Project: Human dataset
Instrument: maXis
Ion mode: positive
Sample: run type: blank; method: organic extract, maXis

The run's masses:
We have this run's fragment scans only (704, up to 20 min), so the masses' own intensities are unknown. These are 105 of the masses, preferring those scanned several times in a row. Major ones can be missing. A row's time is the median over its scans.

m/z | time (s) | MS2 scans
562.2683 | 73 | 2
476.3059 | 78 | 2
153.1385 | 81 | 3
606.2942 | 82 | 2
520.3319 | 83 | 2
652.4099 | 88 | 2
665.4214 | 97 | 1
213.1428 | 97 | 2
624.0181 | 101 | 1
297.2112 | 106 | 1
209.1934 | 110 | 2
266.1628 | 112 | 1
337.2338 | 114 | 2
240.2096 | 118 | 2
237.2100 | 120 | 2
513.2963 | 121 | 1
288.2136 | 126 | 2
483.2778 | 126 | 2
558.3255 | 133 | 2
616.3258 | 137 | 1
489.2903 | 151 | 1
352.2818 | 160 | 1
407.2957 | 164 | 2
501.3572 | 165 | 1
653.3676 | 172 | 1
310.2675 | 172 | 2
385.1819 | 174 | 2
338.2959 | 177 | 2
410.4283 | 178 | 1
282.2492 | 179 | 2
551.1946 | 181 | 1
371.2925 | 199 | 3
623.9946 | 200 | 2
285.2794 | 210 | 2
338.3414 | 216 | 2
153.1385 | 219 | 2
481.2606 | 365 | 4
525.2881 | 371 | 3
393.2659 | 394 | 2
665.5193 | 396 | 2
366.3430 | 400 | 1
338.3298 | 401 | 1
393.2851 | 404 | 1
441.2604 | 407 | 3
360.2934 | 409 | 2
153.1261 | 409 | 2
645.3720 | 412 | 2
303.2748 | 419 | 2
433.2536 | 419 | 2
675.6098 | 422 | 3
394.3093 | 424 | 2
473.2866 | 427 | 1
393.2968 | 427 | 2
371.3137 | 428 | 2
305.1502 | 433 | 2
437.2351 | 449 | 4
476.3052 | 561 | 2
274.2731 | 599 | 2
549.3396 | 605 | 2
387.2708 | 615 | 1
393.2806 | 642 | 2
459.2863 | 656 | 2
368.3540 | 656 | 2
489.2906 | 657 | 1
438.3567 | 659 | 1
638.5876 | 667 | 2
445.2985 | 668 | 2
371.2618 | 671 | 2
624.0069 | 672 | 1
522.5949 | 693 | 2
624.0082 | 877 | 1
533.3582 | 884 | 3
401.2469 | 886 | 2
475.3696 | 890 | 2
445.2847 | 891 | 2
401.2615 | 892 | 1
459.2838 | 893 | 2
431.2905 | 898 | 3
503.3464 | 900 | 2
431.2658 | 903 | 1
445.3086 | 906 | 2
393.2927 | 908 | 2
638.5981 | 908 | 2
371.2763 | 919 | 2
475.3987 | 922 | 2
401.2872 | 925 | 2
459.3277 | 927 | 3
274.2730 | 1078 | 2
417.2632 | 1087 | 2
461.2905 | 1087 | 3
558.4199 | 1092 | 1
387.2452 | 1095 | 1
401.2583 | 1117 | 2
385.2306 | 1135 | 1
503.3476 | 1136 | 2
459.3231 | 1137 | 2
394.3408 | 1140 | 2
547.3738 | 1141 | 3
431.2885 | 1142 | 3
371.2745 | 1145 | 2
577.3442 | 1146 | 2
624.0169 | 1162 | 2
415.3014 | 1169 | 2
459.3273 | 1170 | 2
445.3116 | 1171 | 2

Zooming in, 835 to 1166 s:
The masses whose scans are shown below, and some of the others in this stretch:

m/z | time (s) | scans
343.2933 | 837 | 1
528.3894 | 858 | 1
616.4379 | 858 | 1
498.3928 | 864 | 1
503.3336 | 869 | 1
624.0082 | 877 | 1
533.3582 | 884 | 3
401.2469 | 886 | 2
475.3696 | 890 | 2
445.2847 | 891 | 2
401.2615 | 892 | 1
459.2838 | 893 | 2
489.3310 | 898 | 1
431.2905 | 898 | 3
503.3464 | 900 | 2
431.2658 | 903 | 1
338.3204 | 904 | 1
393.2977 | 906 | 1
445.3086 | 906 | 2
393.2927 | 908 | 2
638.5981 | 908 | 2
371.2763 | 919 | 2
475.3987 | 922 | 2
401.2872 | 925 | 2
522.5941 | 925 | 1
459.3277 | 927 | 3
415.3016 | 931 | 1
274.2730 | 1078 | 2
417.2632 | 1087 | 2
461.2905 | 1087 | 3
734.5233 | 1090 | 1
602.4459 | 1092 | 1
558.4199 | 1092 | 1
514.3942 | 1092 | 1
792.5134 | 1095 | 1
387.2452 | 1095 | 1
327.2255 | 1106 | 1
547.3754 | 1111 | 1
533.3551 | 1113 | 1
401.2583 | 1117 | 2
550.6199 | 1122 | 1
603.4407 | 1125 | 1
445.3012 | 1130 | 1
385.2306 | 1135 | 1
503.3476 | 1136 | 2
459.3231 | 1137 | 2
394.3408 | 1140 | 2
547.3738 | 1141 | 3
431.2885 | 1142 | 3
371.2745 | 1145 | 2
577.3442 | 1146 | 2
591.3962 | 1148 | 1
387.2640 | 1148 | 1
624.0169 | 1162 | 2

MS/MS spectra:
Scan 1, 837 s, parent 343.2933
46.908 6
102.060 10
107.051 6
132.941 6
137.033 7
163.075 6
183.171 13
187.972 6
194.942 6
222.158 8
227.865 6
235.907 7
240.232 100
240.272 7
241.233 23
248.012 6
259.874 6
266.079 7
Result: Tentative composition C19H39N2O3+.
Peak assignments:
- 240.232: C15H30NO+
- 163.075: C10H11O2+

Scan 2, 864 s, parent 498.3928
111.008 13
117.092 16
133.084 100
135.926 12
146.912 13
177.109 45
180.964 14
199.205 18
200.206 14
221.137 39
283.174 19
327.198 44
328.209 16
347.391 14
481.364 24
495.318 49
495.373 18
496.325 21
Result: Neutral losses: NH3 to 481.364. By mass alone: 117.092 C6H13O2+, 111.008 C5H3O3+.

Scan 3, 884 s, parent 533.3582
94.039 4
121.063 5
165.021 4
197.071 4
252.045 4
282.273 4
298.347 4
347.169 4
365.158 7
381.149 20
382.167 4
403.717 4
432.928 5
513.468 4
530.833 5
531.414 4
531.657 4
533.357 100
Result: Unknown.

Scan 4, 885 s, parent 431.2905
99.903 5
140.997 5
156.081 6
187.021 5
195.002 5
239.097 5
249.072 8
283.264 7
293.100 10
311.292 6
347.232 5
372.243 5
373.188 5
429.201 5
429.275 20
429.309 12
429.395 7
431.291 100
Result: By mass alone: 156.081 C11H10N+.

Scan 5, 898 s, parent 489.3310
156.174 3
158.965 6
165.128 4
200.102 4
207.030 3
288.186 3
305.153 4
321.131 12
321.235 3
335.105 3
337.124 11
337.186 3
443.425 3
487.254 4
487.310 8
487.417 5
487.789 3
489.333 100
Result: By mass alone: 165.128 C11H17O+, 156.174 C10H22N+.

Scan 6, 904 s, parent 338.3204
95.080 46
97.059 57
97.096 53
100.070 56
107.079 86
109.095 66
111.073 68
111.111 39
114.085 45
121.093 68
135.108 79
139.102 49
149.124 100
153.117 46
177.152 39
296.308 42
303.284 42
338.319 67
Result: Neutral losses: H2O + NH3 to 303.284, C2H2O to 296.308.

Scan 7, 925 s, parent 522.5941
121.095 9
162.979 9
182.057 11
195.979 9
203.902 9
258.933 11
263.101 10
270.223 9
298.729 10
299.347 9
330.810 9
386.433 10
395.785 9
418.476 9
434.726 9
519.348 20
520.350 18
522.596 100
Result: Tentative composition C36H76N+.

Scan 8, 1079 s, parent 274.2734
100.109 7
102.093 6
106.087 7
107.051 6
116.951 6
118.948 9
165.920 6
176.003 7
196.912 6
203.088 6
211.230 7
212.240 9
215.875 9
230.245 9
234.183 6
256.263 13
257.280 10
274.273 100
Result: Ion formula C16H36NO2+; adduct and structure open.

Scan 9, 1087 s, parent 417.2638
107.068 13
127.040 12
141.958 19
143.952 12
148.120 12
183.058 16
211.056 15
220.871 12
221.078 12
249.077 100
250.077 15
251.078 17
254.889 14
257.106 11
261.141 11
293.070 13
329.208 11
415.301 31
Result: Tentative composition C25H37O5+. Much of the strong signal is not assigned to this ion.

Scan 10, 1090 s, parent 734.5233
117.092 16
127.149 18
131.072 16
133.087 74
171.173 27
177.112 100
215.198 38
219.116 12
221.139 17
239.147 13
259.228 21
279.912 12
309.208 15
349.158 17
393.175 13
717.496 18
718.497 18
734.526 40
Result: Neutral losses: NH3 to 717.496. By mass alone: 117.092 C6H13O2+. Ranked ion formulas (unconfirmed): C41H72N3O8+, score 0.09.

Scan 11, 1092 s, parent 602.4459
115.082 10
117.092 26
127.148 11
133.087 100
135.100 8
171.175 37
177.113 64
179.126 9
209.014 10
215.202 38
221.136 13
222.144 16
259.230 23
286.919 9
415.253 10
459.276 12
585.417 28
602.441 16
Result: Tentative composition C29H64NO11+. Class: Organooxygen compounds.
Peak assignments:
- 602.441: C29H64NO11+ (precursor)
- 585.417: C29H61O11+ (NH3 lost)
- 459.276: C20H43O11+
- 415.253: C18H39O10+
- 221.136: C10H21O5+
- 179.126: C8H19O4+
- 177.113: C8H17O4+
- 171.175: C11H23O+
- 135.100: C6H15O3+
- 133.087: C6H13O3+
- 127.148: C9H19+

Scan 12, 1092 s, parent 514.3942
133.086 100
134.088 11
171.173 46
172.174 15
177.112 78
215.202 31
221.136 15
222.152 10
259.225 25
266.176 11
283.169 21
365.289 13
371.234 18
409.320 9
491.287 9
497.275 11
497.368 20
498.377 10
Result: Tentative composition C25H56NO9+.
Possible structures for C25H52O9 [M+NH4]+ (probability):
- CCCCCCCCCOCCOCCOCCOCCOCCOCCOCCOCCO 14%
- other 86%
Peak assignments:
- 497.368: C25H53O9+ (NH3 lost)
- 365.289: C19H41O6+
- 266.176: C15H24NO3+
- 259.225: C15H31O3+
- 221.136: C10H21O5+
- 215.202: C13H27O2+
- 177.112: C8H17O4+
- 171.173: C11H23O+
- 133.086: C6H13O3+

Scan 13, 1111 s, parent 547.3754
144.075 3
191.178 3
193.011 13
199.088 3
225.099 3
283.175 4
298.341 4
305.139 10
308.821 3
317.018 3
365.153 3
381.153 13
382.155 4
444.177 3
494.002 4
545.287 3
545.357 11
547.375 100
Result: By mass alone: 144.075 C5H10N3O2+.

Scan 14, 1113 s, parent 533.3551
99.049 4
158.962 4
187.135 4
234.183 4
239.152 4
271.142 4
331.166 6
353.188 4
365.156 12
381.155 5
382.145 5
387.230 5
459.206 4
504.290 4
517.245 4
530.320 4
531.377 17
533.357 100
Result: Unknown.

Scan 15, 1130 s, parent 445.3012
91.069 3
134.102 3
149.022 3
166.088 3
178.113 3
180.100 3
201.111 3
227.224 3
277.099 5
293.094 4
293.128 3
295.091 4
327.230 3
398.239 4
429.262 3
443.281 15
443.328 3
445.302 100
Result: Not annotated.

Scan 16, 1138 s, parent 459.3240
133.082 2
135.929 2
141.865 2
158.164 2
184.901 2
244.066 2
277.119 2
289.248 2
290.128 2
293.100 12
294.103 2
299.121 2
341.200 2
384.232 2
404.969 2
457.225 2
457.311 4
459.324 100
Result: By mass alone: 158.164 C8H20N3+.

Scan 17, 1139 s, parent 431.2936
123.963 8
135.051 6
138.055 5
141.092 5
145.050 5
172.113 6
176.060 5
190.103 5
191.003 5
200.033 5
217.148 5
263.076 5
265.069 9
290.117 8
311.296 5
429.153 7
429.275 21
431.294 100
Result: By mass alone: 141.092 C8H13O2+, 138.055 C7H8NO2+.

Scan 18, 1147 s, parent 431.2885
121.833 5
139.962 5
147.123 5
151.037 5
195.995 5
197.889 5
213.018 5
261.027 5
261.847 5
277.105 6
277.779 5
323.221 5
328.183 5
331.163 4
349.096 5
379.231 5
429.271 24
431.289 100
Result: By mass alone: 147.123 C5H15N4O+.

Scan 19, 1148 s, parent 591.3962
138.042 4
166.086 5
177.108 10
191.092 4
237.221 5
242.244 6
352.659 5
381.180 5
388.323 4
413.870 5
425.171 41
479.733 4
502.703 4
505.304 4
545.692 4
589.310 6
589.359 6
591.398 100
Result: Not annotated.

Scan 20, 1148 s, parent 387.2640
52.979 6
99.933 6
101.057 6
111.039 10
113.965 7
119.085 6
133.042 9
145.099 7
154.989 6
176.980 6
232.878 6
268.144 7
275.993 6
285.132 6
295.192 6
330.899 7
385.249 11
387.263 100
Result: Tentative composition C23H35N2O3+.

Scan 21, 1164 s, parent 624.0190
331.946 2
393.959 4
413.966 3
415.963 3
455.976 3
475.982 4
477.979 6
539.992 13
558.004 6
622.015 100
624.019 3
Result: Likely inorganic or metal-containing ion.

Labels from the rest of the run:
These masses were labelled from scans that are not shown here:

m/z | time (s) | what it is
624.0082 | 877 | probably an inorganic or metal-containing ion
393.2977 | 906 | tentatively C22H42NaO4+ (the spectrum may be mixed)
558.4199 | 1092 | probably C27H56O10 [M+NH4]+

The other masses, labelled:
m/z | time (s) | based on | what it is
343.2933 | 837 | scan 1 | tentatively C19H39N2O3+
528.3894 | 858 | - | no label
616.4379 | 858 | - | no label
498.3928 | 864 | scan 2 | no label
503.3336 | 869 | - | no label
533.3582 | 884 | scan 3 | no label
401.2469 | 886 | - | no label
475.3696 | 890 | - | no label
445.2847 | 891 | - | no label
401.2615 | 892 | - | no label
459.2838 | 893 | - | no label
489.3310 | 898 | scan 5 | no label
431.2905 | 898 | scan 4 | no label
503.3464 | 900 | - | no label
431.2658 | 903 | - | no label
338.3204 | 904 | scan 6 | no label
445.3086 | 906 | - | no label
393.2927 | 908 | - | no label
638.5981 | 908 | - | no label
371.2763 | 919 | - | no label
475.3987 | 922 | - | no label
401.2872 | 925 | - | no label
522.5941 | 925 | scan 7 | tentatively C36H76N+
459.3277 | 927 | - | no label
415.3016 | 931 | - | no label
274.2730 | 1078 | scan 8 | probably C16H36NO2+
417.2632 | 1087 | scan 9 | tentatively C25H37O5+ (the spectrum may be mixed)
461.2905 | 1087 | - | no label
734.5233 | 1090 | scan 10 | no label
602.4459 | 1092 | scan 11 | tentatively C29H64NO11+
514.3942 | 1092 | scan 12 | tentatively C25H56NO9+
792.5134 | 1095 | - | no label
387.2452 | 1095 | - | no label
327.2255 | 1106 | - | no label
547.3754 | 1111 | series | likely an ethoxylated polymer, in a series 44.026 Da apart in neutral mass
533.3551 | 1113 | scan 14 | no label
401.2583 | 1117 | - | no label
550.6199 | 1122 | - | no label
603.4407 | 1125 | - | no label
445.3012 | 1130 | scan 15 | no label
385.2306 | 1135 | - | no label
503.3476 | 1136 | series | likely an ethoxylated polymer, in a series 44.026 Da apart in neutral mass
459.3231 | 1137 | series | likely an ethoxylated polymer, in a series 44.026 Da apart in neutral mass
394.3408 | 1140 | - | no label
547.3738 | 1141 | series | likely an ethoxylated polymer, in a series 44.026 Da apart in neutral mass
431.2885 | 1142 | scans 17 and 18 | no label
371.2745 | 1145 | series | likely an ethoxylated polymer, in a series 44.026 Da apart in neutral mass
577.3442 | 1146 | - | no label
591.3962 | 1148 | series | likely an ethoxylated polymer, in a series 44.026 Da apart in neutral mass
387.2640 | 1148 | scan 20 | tentatively C23H35N2O3+
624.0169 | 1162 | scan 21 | probably an inorganic or metal-containing ion